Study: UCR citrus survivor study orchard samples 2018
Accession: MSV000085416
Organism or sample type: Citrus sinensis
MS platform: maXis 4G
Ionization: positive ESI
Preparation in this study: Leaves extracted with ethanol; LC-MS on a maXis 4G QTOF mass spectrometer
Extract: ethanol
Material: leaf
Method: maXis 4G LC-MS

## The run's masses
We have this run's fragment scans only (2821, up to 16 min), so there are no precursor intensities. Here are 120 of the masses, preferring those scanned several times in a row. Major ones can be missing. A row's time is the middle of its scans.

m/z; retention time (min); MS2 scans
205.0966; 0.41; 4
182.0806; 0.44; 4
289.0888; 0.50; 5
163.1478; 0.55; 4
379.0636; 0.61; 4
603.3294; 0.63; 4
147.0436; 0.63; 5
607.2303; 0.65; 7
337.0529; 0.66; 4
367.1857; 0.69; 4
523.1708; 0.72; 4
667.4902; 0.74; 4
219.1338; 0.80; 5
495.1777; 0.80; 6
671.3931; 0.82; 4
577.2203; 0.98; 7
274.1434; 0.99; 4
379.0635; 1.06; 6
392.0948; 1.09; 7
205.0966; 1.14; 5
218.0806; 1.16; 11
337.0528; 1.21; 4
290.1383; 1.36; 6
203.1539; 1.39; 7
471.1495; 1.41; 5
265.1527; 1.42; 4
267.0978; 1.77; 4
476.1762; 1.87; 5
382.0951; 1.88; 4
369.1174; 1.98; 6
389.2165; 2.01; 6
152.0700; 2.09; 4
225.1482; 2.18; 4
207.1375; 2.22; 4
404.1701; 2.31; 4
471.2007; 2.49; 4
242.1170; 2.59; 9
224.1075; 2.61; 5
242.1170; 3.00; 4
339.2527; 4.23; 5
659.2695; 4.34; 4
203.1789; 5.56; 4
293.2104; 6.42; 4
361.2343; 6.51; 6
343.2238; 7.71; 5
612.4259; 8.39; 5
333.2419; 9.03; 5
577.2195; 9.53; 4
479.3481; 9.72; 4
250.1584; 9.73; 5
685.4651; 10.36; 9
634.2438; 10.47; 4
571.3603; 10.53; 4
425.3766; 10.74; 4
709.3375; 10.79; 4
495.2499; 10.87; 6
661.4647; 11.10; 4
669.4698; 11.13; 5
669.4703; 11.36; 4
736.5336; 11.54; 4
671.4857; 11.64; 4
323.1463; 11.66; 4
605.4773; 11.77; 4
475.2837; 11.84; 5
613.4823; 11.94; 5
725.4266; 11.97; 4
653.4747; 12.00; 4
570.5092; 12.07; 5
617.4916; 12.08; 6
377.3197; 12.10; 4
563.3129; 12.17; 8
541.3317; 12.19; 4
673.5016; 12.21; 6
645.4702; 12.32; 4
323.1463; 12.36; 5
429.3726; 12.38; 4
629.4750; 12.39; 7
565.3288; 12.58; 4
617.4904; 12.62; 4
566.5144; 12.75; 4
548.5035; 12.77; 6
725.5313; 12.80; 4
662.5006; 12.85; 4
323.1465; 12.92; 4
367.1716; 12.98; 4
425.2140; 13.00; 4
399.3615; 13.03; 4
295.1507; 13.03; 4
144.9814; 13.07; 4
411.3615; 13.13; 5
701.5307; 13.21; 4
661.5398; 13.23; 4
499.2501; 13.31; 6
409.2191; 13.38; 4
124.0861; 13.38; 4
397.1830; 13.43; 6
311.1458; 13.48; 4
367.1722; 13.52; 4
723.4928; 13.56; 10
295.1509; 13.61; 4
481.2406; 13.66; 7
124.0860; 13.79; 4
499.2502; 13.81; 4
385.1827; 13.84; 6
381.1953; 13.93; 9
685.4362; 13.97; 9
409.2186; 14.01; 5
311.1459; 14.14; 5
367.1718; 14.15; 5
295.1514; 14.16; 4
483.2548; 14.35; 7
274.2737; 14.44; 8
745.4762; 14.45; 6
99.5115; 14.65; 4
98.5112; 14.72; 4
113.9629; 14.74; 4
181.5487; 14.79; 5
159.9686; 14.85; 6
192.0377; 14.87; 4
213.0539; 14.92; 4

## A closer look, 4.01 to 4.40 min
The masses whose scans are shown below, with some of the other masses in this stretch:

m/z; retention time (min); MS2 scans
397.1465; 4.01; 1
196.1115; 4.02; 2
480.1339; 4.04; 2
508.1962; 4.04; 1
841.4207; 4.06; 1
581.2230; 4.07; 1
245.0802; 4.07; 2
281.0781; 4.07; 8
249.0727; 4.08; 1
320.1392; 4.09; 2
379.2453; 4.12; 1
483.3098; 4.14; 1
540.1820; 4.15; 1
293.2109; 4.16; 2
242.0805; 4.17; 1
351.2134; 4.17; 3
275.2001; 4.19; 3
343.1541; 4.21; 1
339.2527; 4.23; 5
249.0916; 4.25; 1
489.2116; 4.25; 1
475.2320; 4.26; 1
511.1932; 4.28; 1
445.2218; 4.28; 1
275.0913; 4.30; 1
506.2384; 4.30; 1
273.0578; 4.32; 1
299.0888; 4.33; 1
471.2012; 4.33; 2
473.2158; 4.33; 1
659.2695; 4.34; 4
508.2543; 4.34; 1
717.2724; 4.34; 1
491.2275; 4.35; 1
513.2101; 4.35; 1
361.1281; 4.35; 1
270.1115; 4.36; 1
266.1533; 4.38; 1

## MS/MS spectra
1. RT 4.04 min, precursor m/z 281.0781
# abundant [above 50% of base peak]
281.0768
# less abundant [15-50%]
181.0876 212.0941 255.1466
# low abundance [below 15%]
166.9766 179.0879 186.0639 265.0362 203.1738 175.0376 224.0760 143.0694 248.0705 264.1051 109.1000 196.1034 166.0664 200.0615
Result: Best ion formula, uncertain: C15H14NaO4+. This scan alone may not settle the call.

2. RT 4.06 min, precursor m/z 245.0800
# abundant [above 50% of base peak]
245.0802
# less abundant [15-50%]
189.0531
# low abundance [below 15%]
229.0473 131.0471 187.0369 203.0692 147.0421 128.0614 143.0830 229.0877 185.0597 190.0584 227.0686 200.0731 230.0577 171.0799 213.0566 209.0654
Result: Composition C14H13O4+; not identified further. This scan alone may not settle the call.

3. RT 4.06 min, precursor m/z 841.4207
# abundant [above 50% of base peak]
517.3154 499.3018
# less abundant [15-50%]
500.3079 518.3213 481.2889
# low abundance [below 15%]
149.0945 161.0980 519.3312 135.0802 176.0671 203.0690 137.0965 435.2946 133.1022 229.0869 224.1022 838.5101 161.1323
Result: Composition C42H65O17+; not identified further. Confidence 0.92.
Ranked candidates for C42H64O17 [M+H]+:
0.19 CC(C)(O)CCC(=O)C(C)(O)C1C(O)CC2(C)C3CC=C4C(C=C(OC5OC(CO)C(OC6OC(CO)C(O)C(O)C6O)C(O)C5O)C(=O)C4(C)C)C3(C)C(=O)CC12C
0.03 CC(C)(O)CCC(=O)C(C)(O)C1C(O)CC2(C)C3CC=C4C(C=C(OC5OC(CO)C(O)C(O)C5OC5OC(CO)C(O)C(O)C5O)C(=O)C4(C)C)C3(C)C(=O)CC12C
0.78 not listed
Peak assignments:
519.3312 = C30H47O7+
517.3154 = C30H45O7+
499.3018 = C30H43O6+
435.2946 = C22H43O8+
203.0690 = C12H11O3+
161.1323 = C12H17+
149.0945 = C10H13O+
135.0802 = C9H11O+

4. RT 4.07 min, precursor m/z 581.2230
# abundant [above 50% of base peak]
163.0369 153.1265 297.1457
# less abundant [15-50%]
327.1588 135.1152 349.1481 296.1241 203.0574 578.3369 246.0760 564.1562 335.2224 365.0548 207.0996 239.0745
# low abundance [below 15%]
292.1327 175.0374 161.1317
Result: Composition C28H37O13+; not identified further. This scan alone may not settle the call.

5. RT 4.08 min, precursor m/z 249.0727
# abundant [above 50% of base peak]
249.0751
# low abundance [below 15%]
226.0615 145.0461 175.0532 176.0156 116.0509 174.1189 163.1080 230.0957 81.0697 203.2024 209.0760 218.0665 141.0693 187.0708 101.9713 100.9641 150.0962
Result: Small ions: 81.0697 C6H9+. Formula: undetermined. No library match.

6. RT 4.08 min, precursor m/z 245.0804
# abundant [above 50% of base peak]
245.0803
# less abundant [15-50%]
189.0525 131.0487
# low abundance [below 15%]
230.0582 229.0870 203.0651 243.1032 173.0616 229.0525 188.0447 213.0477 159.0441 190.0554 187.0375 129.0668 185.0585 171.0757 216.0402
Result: C14H13O4+; most likely C14H12O4 as [M+H]+. No structure assigned.

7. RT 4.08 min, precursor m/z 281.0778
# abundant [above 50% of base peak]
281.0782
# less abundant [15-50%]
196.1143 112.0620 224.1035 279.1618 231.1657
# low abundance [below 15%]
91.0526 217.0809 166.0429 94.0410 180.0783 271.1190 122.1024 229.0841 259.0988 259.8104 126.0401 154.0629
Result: Best ion formula, uncertain: C15H14NaO4+. This scan alone may not settle the call. Much of the strong signal is not assigned to this ion.

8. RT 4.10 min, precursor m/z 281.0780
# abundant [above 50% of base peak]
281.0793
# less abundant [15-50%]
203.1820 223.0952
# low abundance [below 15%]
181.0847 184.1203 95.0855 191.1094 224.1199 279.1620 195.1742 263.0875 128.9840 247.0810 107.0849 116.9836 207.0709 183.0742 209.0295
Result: Small ions: 107.0849 C8H11+, 95.0855 C7H11+. Formula: undetermined. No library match.

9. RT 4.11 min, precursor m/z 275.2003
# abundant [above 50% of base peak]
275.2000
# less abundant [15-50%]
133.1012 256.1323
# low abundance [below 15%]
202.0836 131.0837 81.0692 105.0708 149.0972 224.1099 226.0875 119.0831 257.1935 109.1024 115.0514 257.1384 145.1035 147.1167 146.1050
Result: Composition C18H27O2+; not identified further.

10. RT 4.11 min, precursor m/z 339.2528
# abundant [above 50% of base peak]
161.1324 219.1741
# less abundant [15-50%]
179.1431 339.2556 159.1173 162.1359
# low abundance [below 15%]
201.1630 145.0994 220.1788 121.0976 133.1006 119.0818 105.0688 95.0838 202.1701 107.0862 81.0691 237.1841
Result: Best ion formula, uncertain: C20H35O4+. This scan alone may not settle the call. Confidence 0.86.
Peak assignments:
237.1841 = C15H25O2+
219.1741 = C15H23O+
179.1431 = C12H19O+
161.1324 = C12H17+
133.1006 = C10H13+
105.0688 = C8H9+
81.0691 = C6H9+

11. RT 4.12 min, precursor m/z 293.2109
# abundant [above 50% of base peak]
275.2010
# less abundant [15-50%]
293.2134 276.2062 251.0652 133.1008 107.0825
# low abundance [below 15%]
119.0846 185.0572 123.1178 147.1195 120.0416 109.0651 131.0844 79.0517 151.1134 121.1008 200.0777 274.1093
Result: Best ion formula, uncertain: C18H29O3+.

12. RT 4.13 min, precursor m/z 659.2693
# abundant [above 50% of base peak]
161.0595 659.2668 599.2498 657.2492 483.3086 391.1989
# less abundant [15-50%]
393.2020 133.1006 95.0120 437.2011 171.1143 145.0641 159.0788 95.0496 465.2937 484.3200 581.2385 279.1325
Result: Small ions: 133.1006 C10H13+, 95.0120 C5H3O2+. Formula: undetermined. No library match.

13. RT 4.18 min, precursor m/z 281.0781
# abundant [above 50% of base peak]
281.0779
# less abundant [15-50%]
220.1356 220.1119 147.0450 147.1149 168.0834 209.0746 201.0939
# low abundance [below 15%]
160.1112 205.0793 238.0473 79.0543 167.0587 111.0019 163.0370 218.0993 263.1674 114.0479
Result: Best ion formula, uncertain: C15H14NaO4+. This scan alone may not settle the call. Much of the strong signal is not assigned to this ion.

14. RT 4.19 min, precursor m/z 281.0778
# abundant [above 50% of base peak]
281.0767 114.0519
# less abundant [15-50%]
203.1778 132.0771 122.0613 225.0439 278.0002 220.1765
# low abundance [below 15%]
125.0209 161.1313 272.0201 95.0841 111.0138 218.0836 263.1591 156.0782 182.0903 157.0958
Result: Best ion formula, uncertain: C15H14NaO4+. This scan alone may not settle the call. Much of the strong signal is not assigned to this ion.

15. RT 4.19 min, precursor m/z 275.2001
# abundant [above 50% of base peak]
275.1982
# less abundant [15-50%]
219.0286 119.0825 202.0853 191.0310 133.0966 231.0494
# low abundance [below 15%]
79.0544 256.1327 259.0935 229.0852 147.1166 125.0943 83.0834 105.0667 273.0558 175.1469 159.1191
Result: Small ions: 147.1166 C11H15+, 79.0544 C6H7+. Formula: undetermined. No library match.

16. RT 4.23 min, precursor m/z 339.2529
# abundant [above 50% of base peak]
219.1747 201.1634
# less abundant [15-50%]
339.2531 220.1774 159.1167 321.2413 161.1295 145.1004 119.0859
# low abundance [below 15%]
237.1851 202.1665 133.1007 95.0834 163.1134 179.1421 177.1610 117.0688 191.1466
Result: Best ion formula, uncertain: C20H35O4+. This scan alone may not settle the call.

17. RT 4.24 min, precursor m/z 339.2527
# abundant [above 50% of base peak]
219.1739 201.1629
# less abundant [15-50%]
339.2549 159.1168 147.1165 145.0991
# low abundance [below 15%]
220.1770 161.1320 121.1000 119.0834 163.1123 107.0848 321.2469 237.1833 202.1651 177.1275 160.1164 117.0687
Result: Best ion formula, uncertain: C20H35O4+. This scan alone may not settle the call. Confidence 0.90.
Peak assignments:
339.2549 = C20H35O4+ precursor
237.1833 = C15H25O2+
219.1739 = C15H23O+
177.1275 = C12H17O+
161.1320 = C12H17+
159.1168 = C12H15+
147.1165 = C11H15+
121.1000 = C9H13+
117.0687 = C9H9+
107.0848 = C8H11+

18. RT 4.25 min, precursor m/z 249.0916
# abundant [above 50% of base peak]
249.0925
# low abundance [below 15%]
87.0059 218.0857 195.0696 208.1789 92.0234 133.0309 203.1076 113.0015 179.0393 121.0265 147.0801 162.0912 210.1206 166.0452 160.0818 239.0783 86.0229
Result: Small ions: 92.0234 C4H2N3+. Formula: undetermined. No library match.

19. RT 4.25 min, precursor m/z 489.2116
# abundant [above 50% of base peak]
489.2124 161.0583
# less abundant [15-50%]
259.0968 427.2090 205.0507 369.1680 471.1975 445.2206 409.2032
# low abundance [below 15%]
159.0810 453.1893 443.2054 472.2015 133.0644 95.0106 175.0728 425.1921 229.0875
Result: Best ion formula, uncertain: C26H33O9+. Confidence 0.59.
Ranked candidates for C26H32O9 [M+H]+:
0.06 isolimonoic acid, CC1(C)OCC2(C(O)CC(=O)O)C1CC(=O)C1(C)C2CCC2(C)C(c3ccoc3)OC(=O)C3OC321
0.04 Ichangin, CC(C)(O)C1CC(=O)C2(C)C(CCC3(C)C(c4ccoc4)OC(=O)C4OC432)C12COC(=O)CC2O
0.90 not listed
Peak assignments:
489.2124 = C26H33O9+ precursor
471.1975 = C26H31O8+ (loss of H2O)
453.1893 = C26H29O7+ (loss of 2 H2O)
445.2206 = C25H33O7+ (loss of CO2)
443.2054 = C25H31O7+ (loss of CH2O2)
427.2090 = C25H31O6+ (loss of CH2O3)
425.1921 = C25H29O6+ (loss of CH2O2 + H2O)
369.1680 = C22H25O5+
161.0583 = C10H9O2+
133.0644 = C9H9O+

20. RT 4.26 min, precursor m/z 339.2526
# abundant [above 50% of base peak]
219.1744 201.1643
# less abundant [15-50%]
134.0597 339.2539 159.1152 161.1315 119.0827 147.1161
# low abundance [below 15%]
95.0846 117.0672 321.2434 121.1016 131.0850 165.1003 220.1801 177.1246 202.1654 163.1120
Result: Best ion formula, uncertain: C20H35O4+. This scan alone may not settle the call.

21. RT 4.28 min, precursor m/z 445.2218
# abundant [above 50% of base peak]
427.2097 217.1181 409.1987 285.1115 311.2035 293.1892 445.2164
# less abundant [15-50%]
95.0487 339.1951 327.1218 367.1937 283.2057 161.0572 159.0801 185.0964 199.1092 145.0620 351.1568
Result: Neutral losses: H2O to 427.2097, 2 H2O to 409.1987. Ranked ion formulas (unconfirmed): C20H38NaO7S+, score 0.67. If right, neutral C20H38O7S, [M+Na]+. If C20H38NaO7S+: assigned ions: 427.2097 C20H36NaO6S+, 367.1937 C20H31O4S+, 339.1951 C17H32NaO3S+, 327.1218 C14H24NaO5S+, 311.2035 C18H31O2S+, 293.1892 C16H30NaOS+, 285.1115 C12H22NaO4S+, 283.2057 C15H32NaOS+, 185.0964 C8H18NaOS+, 159.0801 C11H11O+, 95.0487 C6H7O+. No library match.

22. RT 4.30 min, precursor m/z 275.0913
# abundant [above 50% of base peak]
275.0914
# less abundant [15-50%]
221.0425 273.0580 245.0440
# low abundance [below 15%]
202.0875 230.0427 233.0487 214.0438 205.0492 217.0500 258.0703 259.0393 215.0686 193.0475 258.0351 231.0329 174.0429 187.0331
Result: Best ion formula, uncertain: C15H15O5+.

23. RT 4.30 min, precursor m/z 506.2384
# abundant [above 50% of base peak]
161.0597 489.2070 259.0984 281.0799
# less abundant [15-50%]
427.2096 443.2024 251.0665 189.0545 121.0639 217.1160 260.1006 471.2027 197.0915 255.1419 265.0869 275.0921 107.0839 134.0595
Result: Best ion formula, uncertain: C26H36NO9+. Another ion of the same compound would help confirm this. Confidence 0.65.
Peak assignments:
443.2024 = C25H31O7+ (loss of CH5NO2)
427.2096 = C25H31O6+ (loss of CH5NO3)
275.0921 = C18H13NO2+•
265.0869 = C20H11N+•
259.0984 = C18H13NO+•
255.1419 = C10H23O7+
189.0545 = C11H9O3+
161.0597 = C10H9O2+
121.0639 = C8H9O+

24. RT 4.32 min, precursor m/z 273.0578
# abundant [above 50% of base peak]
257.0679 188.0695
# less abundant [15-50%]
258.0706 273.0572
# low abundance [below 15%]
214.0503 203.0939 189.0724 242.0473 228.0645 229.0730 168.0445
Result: Reads as metal adduct ion. Confidence 0.57.

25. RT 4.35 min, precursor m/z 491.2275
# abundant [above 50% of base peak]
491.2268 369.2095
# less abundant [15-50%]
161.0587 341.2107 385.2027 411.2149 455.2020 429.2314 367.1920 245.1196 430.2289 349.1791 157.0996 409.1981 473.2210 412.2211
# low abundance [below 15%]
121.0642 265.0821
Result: Best ion formula, uncertain: C26H35O9+.

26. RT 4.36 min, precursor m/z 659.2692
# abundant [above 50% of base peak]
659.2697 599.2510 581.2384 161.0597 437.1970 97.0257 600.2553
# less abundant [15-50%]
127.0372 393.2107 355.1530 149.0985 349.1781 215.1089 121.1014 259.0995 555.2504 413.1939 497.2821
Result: Formula C34H36F2N8O2S ([M+H]+), rings plus double bonds: 20. No structure assigned.
Peak assignments:
659.2697 = C34H37F2N8O2S+ precursor
599.2510 = C32H33F2N8S+ (loss of C2H4O2)
555.2504 = C31H35N6O2S+
149.0985 = C7H17OS+
127.0372 = C4H5N3O2+•

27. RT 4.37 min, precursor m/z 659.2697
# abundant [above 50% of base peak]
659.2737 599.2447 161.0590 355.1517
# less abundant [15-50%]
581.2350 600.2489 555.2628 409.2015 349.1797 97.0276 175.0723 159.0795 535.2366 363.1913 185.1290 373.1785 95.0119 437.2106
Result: Small ions: 95.0119 C5H3O2+. Formula: undetermined. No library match.

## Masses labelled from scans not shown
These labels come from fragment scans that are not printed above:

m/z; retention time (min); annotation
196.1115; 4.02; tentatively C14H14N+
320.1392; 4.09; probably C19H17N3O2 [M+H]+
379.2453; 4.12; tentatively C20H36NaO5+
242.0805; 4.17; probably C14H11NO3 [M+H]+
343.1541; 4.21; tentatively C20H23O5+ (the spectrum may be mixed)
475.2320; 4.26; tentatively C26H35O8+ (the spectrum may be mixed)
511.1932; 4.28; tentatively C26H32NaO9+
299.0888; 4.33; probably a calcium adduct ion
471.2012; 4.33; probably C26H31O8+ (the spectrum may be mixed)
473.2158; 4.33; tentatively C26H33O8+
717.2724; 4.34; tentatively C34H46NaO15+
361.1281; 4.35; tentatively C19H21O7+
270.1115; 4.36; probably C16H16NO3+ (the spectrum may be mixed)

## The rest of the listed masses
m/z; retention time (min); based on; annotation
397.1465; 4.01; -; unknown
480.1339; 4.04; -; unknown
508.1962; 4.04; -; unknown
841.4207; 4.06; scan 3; C42H65O17+
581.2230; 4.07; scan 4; probably C28H37O13+
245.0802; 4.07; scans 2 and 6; probably C14H12O4 [M+H]+
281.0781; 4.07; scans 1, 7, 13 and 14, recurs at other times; tentatively C15H14NaO4+ (perhaps background, or a peak's tail)
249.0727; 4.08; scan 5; unknown
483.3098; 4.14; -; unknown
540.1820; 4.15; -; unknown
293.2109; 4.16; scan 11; tentatively C18H29O3+
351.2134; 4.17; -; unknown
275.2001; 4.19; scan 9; probably C18H27O2+
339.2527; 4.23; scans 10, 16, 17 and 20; tentatively C20H35O4+
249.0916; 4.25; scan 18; unknown
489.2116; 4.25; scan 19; tentatively C26H33O9+
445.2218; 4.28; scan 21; unknown
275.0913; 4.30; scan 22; tentatively C15H15O5+
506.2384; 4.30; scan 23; tentatively C26H36NO9+
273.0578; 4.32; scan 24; probably a metal adduct ion
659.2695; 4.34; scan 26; probably C34H36F2N8O2S [M+H]+
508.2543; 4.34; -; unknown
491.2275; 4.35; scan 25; tentatively C26H35O9+
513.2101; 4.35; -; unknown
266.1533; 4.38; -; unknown